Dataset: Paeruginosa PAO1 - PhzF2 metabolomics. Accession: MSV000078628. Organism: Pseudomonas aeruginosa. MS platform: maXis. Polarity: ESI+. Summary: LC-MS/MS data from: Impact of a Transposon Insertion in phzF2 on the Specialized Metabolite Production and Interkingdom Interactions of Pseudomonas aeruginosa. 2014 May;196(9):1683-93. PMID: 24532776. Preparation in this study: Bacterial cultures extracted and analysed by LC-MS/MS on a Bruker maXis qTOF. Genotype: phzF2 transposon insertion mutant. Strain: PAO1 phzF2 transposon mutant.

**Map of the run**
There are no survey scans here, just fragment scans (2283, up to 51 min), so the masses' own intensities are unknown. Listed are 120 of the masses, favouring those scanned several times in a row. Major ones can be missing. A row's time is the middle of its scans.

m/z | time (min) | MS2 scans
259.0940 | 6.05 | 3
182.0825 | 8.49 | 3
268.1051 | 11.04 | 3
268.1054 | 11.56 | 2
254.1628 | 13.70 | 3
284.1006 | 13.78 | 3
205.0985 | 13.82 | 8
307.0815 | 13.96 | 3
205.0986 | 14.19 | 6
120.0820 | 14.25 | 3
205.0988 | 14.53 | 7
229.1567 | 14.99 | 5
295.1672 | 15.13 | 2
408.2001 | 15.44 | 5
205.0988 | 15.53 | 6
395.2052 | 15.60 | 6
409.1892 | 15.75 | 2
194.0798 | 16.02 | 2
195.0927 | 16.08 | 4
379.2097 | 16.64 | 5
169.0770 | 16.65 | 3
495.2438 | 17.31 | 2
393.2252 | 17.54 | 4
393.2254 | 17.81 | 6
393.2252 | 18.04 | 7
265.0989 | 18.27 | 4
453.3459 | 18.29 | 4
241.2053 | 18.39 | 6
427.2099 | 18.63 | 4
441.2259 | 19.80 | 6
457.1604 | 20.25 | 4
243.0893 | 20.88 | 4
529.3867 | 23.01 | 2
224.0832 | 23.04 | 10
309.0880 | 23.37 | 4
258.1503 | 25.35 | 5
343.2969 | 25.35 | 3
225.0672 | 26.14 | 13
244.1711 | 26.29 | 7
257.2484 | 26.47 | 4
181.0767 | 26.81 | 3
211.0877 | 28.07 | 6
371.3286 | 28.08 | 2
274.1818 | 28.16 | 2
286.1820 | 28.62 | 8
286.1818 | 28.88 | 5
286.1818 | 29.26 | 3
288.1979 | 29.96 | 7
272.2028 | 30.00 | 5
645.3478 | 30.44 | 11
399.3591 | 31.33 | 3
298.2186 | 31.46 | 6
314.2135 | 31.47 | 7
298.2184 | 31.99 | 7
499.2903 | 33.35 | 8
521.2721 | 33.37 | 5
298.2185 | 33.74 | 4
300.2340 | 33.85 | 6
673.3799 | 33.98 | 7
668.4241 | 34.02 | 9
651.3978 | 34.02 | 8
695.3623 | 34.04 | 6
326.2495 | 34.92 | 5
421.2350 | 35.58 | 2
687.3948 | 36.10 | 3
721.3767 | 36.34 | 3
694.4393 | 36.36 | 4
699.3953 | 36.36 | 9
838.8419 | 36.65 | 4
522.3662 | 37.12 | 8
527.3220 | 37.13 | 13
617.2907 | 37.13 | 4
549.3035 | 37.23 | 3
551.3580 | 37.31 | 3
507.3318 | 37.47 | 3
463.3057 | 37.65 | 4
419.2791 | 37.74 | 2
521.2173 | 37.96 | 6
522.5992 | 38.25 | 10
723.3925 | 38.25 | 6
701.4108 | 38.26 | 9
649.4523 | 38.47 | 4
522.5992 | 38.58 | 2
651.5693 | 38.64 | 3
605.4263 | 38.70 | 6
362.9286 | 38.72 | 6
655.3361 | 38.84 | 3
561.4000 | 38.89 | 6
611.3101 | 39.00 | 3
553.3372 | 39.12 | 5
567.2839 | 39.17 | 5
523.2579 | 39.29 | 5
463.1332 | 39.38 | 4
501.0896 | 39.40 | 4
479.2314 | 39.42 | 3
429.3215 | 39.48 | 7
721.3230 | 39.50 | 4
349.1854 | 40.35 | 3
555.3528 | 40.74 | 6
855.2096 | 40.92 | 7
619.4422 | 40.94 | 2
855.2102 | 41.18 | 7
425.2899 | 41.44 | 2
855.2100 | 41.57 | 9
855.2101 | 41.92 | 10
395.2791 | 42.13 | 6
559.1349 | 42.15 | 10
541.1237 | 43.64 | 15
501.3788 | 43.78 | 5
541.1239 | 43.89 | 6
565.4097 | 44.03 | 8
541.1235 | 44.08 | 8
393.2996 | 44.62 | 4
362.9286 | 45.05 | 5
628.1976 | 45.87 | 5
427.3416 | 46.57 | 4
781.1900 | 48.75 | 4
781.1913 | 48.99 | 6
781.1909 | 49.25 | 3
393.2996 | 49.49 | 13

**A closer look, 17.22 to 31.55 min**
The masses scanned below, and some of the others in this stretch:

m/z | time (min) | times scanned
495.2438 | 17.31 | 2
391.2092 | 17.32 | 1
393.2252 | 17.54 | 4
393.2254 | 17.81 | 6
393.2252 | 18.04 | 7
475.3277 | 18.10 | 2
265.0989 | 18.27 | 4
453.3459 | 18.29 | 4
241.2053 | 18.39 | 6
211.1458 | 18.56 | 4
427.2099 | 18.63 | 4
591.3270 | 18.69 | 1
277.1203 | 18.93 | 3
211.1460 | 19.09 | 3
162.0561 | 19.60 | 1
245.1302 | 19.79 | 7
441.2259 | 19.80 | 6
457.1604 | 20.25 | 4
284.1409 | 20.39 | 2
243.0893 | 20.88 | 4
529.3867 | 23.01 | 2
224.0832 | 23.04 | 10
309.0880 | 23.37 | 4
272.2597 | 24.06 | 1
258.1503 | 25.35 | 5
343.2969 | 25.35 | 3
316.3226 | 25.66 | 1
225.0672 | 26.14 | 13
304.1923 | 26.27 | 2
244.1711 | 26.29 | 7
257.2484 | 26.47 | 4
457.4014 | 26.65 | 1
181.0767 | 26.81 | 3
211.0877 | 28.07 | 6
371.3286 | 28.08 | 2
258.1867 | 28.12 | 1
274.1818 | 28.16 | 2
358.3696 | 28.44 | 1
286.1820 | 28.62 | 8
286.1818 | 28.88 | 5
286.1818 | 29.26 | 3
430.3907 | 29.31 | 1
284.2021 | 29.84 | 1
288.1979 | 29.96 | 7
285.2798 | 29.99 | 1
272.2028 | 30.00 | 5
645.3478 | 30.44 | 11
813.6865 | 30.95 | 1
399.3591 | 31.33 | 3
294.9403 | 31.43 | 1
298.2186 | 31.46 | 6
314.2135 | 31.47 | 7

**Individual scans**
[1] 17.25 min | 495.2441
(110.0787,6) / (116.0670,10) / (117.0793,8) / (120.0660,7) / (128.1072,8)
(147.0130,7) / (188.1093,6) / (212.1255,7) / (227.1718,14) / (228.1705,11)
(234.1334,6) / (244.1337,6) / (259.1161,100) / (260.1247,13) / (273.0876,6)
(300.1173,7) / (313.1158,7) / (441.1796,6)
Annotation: By mass alone: 128.1072 C7H14NO+, 120.0660 C4H10NO3+.

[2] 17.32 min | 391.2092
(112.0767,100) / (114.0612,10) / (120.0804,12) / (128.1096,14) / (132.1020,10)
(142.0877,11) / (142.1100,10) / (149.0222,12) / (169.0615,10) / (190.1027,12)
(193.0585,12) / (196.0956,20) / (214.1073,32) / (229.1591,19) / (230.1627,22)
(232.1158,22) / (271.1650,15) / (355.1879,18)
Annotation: By mass alone: 132.1020 C6H14NO2+, 120.0804 C8H10N+.

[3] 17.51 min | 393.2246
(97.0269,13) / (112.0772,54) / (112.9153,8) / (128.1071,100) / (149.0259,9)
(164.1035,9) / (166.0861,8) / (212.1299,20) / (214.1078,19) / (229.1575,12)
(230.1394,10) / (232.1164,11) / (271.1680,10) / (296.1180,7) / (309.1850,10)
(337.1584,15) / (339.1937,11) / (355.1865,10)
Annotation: Mass differences fit C4H8 to 337.1584. By mass alone: 128.1071 C7H14NO+.

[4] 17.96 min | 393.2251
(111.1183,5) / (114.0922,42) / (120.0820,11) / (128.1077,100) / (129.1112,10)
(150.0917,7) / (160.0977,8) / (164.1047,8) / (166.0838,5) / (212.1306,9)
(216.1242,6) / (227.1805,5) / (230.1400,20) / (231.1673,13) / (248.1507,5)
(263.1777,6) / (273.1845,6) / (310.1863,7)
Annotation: By mass alone: 150.0917 C9H12NO+, 128.1077 C7H14NO+.

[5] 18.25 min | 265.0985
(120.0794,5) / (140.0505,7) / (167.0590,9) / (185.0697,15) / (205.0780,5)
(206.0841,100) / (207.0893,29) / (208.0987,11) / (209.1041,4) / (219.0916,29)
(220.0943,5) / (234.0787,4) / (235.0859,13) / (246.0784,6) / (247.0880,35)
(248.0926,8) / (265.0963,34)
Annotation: C16H13N2O2+; most likely C16H12N2O2 as [M+H]+. No structure assigned. This scan alone may not settle the call.
Peak assignments:
  265.0963 = precursor
  235.0859 = C15H11N2O+
  219.0916 = C15H11N2+
  208.0987 = C14H12N2+•
  206.0841 = C14H10N2+•
  140.0505 = C10H6N+
Structure candidates for C16H12N2O2 [M+H]+, most likely first:
  [2-(9H-pyrido[3,4-b]indol-1-yl)furan-3-yl]methanol, OCc1ccoc1-c1nccc2c1[nH]c1ccccc12 (0.16)
  Perlolyrine, OCc1ccc(-c2nccc3c2[nH]c2ccccc23)o1 (0.16)
  OCc1ccc(-c2nccc3[nH]c4ccccc4c23)o1 (0.05)
  not listed (0.63)

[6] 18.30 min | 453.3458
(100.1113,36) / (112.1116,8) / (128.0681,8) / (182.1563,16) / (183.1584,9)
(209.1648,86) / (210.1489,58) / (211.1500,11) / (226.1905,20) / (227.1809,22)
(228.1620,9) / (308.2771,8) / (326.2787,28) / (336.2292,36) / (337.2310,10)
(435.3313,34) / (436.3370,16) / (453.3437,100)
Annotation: Ion formula C24H45N4O4+; adduct and structure open.
Peak assignments:
  453.3437 = precursor
  435.3313 = C24H43N4O3+
  336.2292 = C18H30N3O3+
  228.1620 = C15H20N2+•
  226.1905 = C12H24N3O+
  210.1489 = C12H20NO2+
  209.1648 = C12H21N2O+
  112.1116 = C7H14N+
  100.1113 = C6H14N+

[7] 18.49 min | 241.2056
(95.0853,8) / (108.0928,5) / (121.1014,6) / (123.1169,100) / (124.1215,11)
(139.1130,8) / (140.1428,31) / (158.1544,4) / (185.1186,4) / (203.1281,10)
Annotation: Unassigned.

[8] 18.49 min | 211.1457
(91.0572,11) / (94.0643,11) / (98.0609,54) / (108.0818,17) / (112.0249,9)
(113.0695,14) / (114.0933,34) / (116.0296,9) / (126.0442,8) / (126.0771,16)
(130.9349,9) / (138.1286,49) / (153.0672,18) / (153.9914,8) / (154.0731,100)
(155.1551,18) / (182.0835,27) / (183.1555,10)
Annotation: Cyclo(proline-leucine), CC(C)CC1NC(=O)C2CCCN2C1=O or a close isomer (C11H18N2O2, [M+H]+). Class: Carboxylic acids and derivatives.
Peak assignments:
  155.1551 = C9H19N2+
  154.0731 = C7H10N2O2+•
  138.1286 = C9H16N+
  108.0818 = C7H10N+
  98.0609 = C5H8NO+
  94.0643 = C6H8N+
Structure candidates for C11H18N2O2 [M+H]+, most likely first:
  Cyclo(proline-leucine), CC(C)CC1NC(=O)C2CCCN2C1=O (0.45)
  not listed (0.55)

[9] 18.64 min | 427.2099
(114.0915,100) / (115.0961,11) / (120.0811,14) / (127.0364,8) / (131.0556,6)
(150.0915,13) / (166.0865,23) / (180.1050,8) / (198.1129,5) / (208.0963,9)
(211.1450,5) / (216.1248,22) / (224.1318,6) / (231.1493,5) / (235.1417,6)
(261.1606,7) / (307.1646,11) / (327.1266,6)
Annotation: By mass alone: 150.0915 C9H12NO+, 120.0811 C8H10N+, 114.0915 C6H12NO+.

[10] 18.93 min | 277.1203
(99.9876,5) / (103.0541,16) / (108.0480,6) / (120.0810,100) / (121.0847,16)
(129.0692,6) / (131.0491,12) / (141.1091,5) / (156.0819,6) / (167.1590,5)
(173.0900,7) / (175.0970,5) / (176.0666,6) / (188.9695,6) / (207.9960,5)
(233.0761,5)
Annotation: C14H17N2O4+; most likely C14H16N2O4 as [M+H]+. No structure assigned. Class: Carboxylic acids and derivatives.
Peak assignments:
  131.0491 = C9H7O+
  129.0692 = C10H9+
  120.0810 = C8H10N+
  103.0541 = C8H7+
Structure candidates for C14H18N2O5 [M+H-H2O]+, most likely first:
  Glutamylphenylalanine, NC(CCC(=O)NC(Cc1ccccc1)C(=O)O)C(=O)O (0.13)
  not listed (0.87)

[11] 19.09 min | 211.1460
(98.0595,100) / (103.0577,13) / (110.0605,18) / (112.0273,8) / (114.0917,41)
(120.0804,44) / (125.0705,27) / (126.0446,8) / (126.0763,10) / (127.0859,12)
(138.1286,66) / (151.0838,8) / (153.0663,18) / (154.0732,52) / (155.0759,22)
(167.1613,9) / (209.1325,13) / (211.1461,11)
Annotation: Tentatively Cyclo(proline-leucine), CC(C)CC1NC(=O)C2CCCN2C1=O or a related isomer (C11H18N2O2, [M+H]+).
Peak assignments:
  211.1461 = precursor
  154.0732 = C7H10N2O2+•
  153.0663 = C7H9N2O2+
  138.1286 = C9H16N+
  127.0859 = C6H11N2O+
  125.0705 = C6H9N2O+
  120.0804 = C8H10N+
  114.0917 = C6H12NO+
  110.0605 = C6H8NO+
  98.0595 = C5H8NO+

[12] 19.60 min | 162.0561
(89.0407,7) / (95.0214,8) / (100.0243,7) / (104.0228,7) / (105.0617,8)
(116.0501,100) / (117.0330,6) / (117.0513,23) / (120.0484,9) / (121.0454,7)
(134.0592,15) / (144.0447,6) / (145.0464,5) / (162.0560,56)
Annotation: [M+H]+ of C9H7NO2; best candidate, uncertain: 2,4-Quinolinediol, Oc1cc(O)c2ccccc2n1. The call may need more than this one scan.
Peak assignments:
  162.0560 = precursor
  144.0447 = C9H6NO+
  134.0592 = C8H8NO+
  117.0330 = C8H5O+
  116.0501 = C8H6N+
Structure candidates for C9H7NO2 [M+H]+, most likely first:
  2,4-Quinolinediol, Oc1cc(O)c2ccccc2n1 (0.53)
  not listed (0.47)

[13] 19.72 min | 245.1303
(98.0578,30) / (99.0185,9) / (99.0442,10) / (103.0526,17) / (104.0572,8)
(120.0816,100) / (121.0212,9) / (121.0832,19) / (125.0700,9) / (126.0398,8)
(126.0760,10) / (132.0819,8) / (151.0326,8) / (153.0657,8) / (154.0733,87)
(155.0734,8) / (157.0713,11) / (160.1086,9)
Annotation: C14H17N2O2+; most likely C14H16N2O2 as [M+H]+. No structure assigned.
Peak assignments:
  154.0733 = C7H10N2O2+•
  153.0657 = C7H9N2O2+
  120.0816 = C8H10N+
  99.0442 = C5H7O2+
  99.0185 = C3H3N2O2+
Structure candidates, most likely first:
  cyclo(L-Phe-D-Pro), O=C1NC(Cc2ccccc2)C(=O)N2CCCC12 as [M+H]+ (0.28)
  Prolylyphenylalanine, O=C(O)C(Cc1ccccc1)NC(=O)C1CCCN1 as [M+H-H2O]+ (0.04)
  not listed (0.68)

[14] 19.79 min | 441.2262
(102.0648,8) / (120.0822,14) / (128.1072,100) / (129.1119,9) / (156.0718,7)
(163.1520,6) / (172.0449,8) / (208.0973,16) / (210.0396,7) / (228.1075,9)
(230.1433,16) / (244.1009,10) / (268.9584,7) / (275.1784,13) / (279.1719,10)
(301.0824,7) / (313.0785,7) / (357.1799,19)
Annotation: Mass differences fit C6H10O5 to 279.1719. By mass alone: 128.1072 C7H14NO+.

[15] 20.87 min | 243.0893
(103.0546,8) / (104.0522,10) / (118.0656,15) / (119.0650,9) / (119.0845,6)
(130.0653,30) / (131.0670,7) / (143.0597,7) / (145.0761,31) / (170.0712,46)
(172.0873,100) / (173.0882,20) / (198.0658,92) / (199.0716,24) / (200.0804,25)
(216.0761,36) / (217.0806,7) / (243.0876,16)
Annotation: lumichrome, C12H10N4O2, [M+H]+, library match (level 2). SMILES [nH]1c(=O)[nH]c(=O)c2nc3cc(C)c(C)cc3nc12.
Peak assignments:
  243.0876 = precursor
  216.0761 = C11H10N3O2+
  198.0658 = C11H8N3O+
  172.0873 = C10H10N3+
  170.0712 = C10H8N3+
  145.0761 = C9H9N2+
  130.0653 = C9H8N+
  118.0656 = C8H8N+
  103.0546 = C8H7+

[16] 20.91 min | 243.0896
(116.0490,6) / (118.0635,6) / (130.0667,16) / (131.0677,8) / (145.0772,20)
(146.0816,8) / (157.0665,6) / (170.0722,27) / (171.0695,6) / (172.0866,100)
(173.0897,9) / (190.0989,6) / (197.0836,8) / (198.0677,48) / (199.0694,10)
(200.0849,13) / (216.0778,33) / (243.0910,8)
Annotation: Level 2: lumichrome | C12H10N4O2 | [M+H]+ | n1c2cc(C)c(C)cc2nc2[nH]c(=O)[nH]c(=O)c12.
Peak assignments:
  216.0778 = C11H10N3O2+
  172.0866 = C10H10N3+
  170.0722 = C10H8N3+

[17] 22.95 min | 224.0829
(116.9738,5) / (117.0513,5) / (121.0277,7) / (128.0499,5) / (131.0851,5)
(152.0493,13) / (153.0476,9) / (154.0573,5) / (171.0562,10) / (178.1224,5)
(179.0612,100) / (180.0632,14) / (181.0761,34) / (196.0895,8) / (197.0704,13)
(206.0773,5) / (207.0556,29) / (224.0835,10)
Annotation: C13H9N3O, [M+H]+: phenazine-1-carboxamide or an isomer (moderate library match). NC(=O)c1cccc2nc3ccccc3nc12.
Peak assignments:
  224.0835 = precursor
  207.0556 = C13H7N2O+
  197.0704 = C12H9N2O+
  179.0612 = C12H7N2+
  171.0562 = C10H7N2O+
  152.0493 = C11H6N+
  128.0499 = C9H6N+

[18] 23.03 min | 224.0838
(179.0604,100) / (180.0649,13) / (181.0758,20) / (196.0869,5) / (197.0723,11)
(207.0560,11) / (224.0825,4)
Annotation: phenazine-1-carboxamide, NC(=O)c1cccc2nc3ccccc3nc12; C13H9N3O, [M+H]+. No standard was run. Class: Diazanaphthalenes.
Peak assignments:
  224.0825 = precursor
  207.0560 = C13H7N2O+
  196.0869 = C12H10N3+
  181.0758 = C12H9N2+
  179.0604 = C12H7N2+
Structure candidates for C13H9N3O [M+H]+, most likely first:
  phenazine-1-carboxamide, NC(=O)c1cccc2nc3ccccc3nc12 (0.92)
  not listed (0.08)

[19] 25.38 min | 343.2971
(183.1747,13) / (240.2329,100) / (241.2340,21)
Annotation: Ion formula C19H39N2O3+; adduct and structure open.
Peak assignments:
  240.2329 = C15H30NO+
  183.1747 = C12H23O+

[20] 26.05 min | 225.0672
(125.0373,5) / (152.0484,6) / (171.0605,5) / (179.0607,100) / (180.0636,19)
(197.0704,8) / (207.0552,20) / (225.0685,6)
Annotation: Level 2: phenazine-1-carboxylic acid | C13H8N2O2 | [M+H]+ | c1cccc2nc3c(C(=O)O)cccc3nc12.
Peak assignments:
  225.0685 = precursor
  207.0552 = C13H7N2O+
  197.0704 = C12H9N2O+
  179.0607 = C12H7N2+

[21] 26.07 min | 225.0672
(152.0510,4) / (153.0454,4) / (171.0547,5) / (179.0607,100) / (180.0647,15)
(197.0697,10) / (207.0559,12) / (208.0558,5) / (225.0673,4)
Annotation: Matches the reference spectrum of phenazine-1-carboxylic acid. Formula C13H8N2O2, ion [M+H]+, structure O=C(O)c1cccc2nc3ccccc3nc12.
Peak assignments:
  225.0673 = precursor
  207.0559 = C13H7N2O+
  179.0607 = C12H7N2+
  171.0547 = C10H7N2O+

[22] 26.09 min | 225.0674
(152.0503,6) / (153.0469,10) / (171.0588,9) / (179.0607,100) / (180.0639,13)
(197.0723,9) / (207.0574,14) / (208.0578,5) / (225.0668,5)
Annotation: Putatively phenazine-1-carboxylic acid (C13H8N2O2, [M+H]+): OC(=O)c1cccc2nc3ccccc3nc12.
Peak assignments:
  225.0668 = precursor
  179.0607 = C12H7N2+
  152.0503 = C11H6N+

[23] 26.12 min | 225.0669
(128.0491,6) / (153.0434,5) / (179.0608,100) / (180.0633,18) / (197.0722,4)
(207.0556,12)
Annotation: Putatively phenazine-1-carboxylic acid (C13H8N2O2, [M+H]+): O=C(O)c1cccc2nc3ccccc3nc12.
Peak assignments:
  207.0556 = C13H7N2O+
  179.0608 = C12H7N2+
  128.0491 = C9H6N+

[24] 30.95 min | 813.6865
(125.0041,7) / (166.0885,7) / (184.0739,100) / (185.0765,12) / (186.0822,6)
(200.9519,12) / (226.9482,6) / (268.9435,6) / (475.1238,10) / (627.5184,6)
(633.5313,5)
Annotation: Fragments are those of a sphingomyelin. Mass fits SM 42:2;O2, C47H93N2O6P, as [M+H]+.
Peak assignments:
  633.5313 = C35H74N2O5P+
  184.0739 = C5H15NO4P+

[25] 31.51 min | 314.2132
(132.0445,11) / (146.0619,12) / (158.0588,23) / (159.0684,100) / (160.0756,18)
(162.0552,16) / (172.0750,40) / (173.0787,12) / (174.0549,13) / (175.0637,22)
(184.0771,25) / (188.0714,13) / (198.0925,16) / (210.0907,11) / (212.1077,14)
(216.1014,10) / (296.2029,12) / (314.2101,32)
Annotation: C20H28NO2+; most likely C20H27NO2 as [M+H]+. No structure assigned.
Peak assignments:
  314.2101 = precursor
  216.1014 = C13H14NO2+
  212.1077 = C14H14NO+
  188.0714 = C11H10NO2+
  175.0637 = C10H9NO2+•
  174.0549 = C10H8NO2+
  172.0750 = C11H10NO+
  162.0552 = C9H8NO2+
  160.0756 = C10H10NO+
  159.0684 = C10H9NO+•
  132.0445 = C8H6NO+

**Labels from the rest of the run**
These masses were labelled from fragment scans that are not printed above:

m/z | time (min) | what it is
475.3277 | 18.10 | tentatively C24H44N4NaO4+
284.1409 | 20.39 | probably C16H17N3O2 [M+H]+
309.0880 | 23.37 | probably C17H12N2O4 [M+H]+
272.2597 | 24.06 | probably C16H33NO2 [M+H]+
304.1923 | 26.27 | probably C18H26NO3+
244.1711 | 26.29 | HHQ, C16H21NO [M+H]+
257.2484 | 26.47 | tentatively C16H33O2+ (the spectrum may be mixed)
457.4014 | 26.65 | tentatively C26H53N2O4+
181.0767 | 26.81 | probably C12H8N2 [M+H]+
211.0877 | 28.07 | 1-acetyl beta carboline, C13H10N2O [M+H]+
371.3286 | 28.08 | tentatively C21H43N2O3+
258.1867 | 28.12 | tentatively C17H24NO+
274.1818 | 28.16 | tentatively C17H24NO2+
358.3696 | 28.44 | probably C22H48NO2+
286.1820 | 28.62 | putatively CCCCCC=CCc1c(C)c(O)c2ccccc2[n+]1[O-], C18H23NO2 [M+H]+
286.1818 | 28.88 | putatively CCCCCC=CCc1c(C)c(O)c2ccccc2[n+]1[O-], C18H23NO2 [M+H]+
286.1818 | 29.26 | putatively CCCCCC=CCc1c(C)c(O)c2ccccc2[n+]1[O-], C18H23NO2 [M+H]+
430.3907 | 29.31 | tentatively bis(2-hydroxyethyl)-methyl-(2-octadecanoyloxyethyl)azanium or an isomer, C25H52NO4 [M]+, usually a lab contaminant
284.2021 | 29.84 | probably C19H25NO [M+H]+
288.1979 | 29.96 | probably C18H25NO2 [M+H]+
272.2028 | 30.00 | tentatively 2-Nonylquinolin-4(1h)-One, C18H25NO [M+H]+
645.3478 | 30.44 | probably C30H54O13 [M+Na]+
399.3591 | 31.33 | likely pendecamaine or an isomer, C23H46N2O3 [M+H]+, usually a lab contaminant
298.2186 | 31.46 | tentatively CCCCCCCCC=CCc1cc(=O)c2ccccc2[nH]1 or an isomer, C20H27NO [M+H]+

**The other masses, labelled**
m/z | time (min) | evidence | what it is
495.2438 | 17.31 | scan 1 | not assigned
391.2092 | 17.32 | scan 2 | not assigned
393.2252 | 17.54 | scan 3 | not assigned
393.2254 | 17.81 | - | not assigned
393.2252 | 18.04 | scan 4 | not assigned
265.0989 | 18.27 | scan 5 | probably C16H12N2O2 [M+H]+
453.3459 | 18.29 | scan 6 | C24H45N4O4+
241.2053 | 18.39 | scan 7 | not assigned
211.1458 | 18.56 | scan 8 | Cyclo(proline-leucine) or an isomer, C11H18N2O2 [M+H]+
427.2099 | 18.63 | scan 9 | not assigned
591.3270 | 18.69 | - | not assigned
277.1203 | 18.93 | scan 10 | probably C14H16N2O4 [M+H]+
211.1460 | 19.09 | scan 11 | tentatively Cyclo(proline-leucine) or an isomer, C11H18N2O2 [M+H]+
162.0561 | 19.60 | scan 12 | tentatively 2,4-Quinolinediol, C9H7NO2 [M+H]+
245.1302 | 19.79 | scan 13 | probably C14H16N2O2 [M+H]+
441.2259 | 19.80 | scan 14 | not assigned
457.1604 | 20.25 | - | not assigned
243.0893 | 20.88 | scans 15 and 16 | putatively lumichrome, C12H10N4O2 [M+H]+
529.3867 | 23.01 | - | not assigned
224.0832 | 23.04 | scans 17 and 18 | phenazine-1-carboxamide, C13H9N3O [M+H]+
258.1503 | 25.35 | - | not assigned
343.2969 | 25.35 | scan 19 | C19H39N2O3+
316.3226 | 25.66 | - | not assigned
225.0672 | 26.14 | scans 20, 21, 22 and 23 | putatively phenazine-1-carboxylic acid, C13H8N2O2 [M+H]+
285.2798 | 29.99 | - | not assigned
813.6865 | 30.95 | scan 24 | SM 42:2;O2, C47H93N2O6P [M+H]+
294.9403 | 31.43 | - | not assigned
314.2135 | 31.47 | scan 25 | probably C20H27NO2 [M+H]+